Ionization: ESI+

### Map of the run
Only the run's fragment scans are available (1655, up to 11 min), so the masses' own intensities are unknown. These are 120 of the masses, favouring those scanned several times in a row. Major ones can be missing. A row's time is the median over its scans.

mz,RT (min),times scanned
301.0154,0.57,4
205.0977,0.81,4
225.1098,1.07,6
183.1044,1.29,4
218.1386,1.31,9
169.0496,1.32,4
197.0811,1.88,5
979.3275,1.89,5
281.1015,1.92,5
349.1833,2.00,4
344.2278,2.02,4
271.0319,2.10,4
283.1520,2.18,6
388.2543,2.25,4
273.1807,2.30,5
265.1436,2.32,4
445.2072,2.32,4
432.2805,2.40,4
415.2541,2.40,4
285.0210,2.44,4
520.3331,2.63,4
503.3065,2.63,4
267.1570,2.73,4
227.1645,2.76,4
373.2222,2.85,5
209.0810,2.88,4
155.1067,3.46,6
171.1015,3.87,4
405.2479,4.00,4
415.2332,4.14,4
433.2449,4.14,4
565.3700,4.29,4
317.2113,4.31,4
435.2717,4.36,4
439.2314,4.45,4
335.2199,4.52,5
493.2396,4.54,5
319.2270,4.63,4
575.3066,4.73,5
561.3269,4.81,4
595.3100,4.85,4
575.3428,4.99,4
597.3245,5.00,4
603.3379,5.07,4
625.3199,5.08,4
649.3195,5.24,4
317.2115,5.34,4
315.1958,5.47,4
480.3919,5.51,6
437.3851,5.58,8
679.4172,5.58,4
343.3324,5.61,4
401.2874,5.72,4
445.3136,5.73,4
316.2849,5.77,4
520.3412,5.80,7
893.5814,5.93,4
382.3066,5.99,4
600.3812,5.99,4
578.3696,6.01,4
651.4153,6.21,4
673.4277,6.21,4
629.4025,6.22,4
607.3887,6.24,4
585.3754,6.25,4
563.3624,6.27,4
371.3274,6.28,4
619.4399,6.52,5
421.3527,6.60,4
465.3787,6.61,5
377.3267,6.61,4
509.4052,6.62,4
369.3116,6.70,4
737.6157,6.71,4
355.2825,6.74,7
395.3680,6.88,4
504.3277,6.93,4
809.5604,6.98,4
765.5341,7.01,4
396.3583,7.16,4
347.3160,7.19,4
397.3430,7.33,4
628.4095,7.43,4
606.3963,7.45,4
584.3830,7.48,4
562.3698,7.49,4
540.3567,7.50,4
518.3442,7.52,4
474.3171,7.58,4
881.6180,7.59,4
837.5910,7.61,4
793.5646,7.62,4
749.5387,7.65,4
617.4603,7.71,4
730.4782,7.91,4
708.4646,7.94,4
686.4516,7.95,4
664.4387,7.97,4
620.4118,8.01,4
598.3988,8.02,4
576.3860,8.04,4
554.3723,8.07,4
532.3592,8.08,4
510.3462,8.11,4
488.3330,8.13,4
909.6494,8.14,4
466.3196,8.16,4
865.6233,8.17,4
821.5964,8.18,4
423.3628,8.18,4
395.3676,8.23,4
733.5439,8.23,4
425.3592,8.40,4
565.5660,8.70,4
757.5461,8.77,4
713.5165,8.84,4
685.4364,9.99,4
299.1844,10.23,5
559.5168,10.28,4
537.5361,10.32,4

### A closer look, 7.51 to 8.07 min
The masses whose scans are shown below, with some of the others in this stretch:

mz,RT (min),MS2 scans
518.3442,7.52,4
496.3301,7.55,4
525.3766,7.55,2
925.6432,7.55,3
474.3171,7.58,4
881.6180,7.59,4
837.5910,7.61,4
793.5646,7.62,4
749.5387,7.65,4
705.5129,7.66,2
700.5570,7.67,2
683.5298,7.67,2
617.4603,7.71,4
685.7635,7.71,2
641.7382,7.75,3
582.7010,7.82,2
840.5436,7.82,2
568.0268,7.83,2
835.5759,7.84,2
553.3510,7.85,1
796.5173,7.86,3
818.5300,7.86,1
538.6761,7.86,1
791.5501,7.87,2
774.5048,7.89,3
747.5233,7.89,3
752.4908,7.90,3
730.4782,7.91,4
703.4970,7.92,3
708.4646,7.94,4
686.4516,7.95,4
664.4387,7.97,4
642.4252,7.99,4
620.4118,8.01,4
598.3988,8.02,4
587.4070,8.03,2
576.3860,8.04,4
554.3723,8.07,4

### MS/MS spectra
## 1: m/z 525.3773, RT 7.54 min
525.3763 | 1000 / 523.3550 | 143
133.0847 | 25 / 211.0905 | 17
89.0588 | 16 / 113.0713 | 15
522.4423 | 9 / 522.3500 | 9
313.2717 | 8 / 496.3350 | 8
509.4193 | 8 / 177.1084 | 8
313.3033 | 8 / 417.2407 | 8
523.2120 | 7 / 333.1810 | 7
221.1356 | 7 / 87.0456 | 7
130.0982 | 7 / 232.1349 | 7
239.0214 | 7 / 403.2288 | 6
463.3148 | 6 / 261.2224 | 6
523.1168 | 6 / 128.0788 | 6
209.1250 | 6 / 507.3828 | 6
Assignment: Ion formula probably C28H54NaO7+. A better scan would help confirm this.

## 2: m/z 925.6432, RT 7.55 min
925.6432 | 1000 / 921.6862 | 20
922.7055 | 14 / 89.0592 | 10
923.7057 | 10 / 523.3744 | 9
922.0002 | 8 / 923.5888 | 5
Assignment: Ion formula probably C46H94NaO16+. This ion alone may not settle the call.

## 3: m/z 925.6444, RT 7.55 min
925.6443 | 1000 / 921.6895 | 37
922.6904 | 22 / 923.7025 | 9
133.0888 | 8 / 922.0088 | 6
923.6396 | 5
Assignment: Ion formula probably C46H94NaO16+. This ion alone may not settle the call.

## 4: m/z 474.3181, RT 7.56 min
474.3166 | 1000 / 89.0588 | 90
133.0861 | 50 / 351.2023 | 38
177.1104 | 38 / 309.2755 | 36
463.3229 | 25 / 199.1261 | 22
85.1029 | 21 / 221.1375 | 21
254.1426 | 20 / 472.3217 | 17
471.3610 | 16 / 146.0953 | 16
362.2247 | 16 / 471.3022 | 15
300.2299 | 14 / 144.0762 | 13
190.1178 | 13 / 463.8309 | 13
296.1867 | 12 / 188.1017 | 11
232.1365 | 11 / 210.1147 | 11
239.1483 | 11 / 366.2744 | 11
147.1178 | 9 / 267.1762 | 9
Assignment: Fragments with one fitting formula: 144.0762 C5H10N3O2+, 133.0861 C6H13O3+.

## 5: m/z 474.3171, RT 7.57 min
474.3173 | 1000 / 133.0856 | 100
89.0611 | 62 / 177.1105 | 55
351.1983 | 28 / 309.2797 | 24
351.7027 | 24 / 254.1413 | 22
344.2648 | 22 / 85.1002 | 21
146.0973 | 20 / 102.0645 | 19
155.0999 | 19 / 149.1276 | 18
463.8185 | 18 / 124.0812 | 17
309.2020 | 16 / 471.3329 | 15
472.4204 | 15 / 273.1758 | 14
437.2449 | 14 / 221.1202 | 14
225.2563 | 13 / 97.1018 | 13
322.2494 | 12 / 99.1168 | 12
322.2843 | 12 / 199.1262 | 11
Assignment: Fragments with one fitting formula: 149.1276 C6H17N2O2+, 99.1168 C7H15+, 97.1018 C7H13+.

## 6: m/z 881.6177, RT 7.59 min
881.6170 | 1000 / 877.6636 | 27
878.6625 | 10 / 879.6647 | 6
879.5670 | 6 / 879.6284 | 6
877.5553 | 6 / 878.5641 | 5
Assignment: Ion formula probably C44H90NaO15+. This ion alone may not settle the call.

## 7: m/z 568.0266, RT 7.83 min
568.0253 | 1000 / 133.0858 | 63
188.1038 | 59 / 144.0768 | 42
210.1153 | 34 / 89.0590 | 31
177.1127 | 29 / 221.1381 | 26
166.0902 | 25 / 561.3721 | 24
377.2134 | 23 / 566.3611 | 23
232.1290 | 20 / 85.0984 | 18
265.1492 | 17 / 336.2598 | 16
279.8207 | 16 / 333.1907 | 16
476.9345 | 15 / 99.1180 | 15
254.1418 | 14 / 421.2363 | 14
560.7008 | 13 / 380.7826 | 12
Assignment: Fragments with one fitting formula: 144.0768 C5H10N3O2+, 133.0858 C6H13O3+, 89.0590 C4H9O2+.

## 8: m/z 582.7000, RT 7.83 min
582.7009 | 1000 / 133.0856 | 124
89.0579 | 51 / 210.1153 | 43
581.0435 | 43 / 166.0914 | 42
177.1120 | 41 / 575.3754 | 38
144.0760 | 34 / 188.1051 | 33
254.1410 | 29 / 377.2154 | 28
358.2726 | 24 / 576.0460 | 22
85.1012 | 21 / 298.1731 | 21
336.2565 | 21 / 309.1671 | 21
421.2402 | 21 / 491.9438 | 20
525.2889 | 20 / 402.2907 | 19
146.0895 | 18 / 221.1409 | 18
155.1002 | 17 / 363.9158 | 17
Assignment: Fragments with one fitting formula: 144.0760 C5H10N3O2+, 85.1012 C6H13+.

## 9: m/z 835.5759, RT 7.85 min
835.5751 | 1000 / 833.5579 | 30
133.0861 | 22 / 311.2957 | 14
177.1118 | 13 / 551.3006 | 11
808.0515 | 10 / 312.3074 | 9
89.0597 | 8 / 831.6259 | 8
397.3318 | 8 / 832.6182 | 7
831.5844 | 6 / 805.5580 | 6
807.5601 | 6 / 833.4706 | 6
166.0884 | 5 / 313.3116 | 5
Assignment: Ion formula probably C42H84NaO14+.

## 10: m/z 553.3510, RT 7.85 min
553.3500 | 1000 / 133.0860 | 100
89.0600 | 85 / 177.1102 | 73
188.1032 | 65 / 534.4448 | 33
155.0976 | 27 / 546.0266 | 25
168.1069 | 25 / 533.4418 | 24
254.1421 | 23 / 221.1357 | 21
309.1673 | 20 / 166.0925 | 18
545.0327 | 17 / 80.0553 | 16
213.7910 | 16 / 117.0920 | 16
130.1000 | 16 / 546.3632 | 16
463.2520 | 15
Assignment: Ion formula probably C32H50NaO6+. A better scan would help confirm this.

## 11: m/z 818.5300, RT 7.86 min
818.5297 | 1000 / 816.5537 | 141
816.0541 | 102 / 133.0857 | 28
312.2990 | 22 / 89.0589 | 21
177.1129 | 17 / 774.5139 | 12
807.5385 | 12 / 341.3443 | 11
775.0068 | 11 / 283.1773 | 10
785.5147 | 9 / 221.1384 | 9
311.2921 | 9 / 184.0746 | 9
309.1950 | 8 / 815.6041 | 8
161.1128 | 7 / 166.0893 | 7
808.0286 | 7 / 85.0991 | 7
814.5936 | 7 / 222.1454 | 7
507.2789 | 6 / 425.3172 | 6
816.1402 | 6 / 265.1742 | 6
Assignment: Ion formula probably C46H77NO9P+. A better scan would help confirm this.

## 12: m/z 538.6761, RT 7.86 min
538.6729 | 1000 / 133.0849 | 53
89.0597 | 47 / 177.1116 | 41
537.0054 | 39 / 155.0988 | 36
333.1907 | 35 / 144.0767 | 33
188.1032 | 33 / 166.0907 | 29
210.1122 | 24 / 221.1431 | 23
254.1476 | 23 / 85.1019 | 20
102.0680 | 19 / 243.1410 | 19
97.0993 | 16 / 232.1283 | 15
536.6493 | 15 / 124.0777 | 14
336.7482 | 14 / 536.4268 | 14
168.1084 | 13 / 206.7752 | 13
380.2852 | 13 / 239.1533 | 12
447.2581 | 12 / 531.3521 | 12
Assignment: Fragments with one fitting formula: 144.0767 C5H10N3O2+, 89.0597 C4H9O2+.

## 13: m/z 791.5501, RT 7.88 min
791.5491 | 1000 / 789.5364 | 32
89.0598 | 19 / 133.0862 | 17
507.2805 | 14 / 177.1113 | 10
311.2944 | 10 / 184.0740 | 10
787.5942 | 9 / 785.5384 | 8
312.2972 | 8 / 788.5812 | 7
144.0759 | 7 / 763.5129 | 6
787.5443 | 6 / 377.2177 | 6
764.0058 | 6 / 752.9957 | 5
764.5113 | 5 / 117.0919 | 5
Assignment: Ion formula probably C41H80N2O10P+. A better scan would help confirm this.

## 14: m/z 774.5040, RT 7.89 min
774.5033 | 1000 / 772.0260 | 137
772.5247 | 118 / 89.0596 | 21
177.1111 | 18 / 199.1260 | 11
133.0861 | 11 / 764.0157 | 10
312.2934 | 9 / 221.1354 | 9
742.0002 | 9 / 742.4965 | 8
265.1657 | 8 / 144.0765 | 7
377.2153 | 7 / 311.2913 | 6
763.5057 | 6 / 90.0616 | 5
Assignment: Fragments with one fitting formula: 144.0765 C5H10N3O2+, 133.0861 C6H13O3+, 89.0596 C4H9O2+.

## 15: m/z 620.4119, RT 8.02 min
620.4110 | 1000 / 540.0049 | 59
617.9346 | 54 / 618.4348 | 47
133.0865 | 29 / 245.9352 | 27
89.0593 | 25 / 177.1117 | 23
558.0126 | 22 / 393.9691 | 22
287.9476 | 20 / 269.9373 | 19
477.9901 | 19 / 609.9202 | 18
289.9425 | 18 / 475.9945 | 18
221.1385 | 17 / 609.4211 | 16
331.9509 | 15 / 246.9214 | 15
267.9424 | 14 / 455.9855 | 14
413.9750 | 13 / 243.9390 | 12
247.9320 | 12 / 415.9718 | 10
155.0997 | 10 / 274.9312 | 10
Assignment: Fragments with one fitting formula: 133.0865 C6H13O3+, 89.0593 C4H9O2+.

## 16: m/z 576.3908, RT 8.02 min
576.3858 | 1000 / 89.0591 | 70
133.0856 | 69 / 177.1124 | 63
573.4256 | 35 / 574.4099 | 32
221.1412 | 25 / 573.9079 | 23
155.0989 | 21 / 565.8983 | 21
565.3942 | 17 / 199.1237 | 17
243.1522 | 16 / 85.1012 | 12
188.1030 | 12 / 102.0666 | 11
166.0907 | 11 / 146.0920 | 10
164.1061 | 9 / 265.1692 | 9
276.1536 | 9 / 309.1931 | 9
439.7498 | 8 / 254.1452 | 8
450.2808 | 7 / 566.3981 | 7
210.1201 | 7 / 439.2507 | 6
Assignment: Fragments with one fitting formula: 146.0920 C5H12N3O2+, 133.0856 C6H13O3+, 89.0591 C4H9O2+, 85.1012 C6H13+.

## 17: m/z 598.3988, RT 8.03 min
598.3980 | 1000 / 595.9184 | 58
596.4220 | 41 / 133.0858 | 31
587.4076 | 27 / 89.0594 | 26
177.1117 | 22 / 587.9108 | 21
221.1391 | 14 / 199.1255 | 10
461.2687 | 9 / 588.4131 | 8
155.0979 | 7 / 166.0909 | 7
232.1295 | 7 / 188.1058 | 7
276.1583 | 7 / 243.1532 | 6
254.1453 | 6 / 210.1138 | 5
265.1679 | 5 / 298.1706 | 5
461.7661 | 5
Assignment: Fragments with one fitting formula: 133.0858 C6H13O3+, 89.0594 C4H9O2+.

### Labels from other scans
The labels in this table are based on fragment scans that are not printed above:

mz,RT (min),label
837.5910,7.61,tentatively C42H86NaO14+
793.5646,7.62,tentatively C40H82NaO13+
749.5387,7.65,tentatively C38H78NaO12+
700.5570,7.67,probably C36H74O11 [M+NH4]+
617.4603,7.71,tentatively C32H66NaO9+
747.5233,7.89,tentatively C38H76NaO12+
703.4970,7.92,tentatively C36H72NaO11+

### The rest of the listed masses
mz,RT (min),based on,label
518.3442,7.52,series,"likely a PEG-type polymer or detergent, one of a series with steps of C2H4O"
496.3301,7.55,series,"likely a PEG-type polymer or detergent, one of a series with steps of C2H4O"
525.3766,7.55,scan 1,tentatively C28H54NaO7+
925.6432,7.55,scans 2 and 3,tentatively C46H94NaO16+
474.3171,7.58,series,"likely a PEG-type polymer or detergent, one of a series with steps of C2H4O"
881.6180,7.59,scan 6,tentatively C44H90NaO15+
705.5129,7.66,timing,probably [M+Na]+ of the molecule that gives 700.5570 (C36H74O11)
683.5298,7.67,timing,probably [M+H]+ of the molecule that gives 700.5570 (C36H74O11)
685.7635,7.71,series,"likely a PEG-type polymer or detergent, one of a series with steps of C2H4O"
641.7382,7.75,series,"likely a PEG-type polymer or detergent, one of a series with steps of C2H4O"
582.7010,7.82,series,"likely a PEG-type polymer or detergent, one of a series with steps of C2H4O"
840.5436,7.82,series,"likely a PEG-type polymer or detergent, one of a series with steps of C2H4O"
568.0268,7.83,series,"likely a PEG-type polymer or detergent, one of a series with steps of C2H4O"
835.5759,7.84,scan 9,tentatively C42H84NaO14+
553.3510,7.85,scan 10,"tentatively C32H50NaO6+, in a PEG-type series, so probably a contaminant"
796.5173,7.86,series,"likely a PEG-type polymer or detergent, one of a series with steps of C2H4O"
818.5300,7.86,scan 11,"tentatively C46H77NO9P+, in a PEG-type series, so probably a contaminant"
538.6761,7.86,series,"likely a PEG-type polymer or detergent, one of a series with steps of C2H4O"
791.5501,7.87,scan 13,tentatively C41H80N2O10P+
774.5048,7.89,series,"likely a PEG-type polymer or detergent, one of a series with steps of C2H4O"
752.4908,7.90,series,"likely a PEG-type polymer or detergent, one of a series with steps of C2H4O"
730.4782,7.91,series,"likely a PEG-type polymer or detergent, one of a series with steps of C2H4O"
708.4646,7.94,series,"likely a PEG-type polymer or detergent, one of a series with steps of C2H4O"
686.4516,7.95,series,"likely a PEG-type polymer or detergent, one of a series with steps of C2H4O"
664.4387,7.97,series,"likely a PEG-type polymer or detergent, one of a series with steps of C2H4O"
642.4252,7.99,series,"likely a PEG-type polymer or detergent, one of a series with steps of C2H4O"
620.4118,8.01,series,"likely a PEG-type polymer or detergent, one of a series with steps of C2H4O"
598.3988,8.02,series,"likely a PEG-type polymer or detergent, one of a series with steps of C2H4O"
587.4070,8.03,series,"likely a PEG-type polymer or detergent, one of a series with steps of C2H4O"
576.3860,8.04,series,"likely a PEG-type polymer or detergent, one of a series with steps of C2H4O"
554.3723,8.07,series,"likely a PEG-type polymer or detergent, one of a series with steps of C2H4O"

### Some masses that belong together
- At 7.67 min, 3 masses probably come from one molecule, C36H74O11: 700.5570 [M+NH4]+, 683.5298 [M+H]+ and 705.5129 [M+Na]+.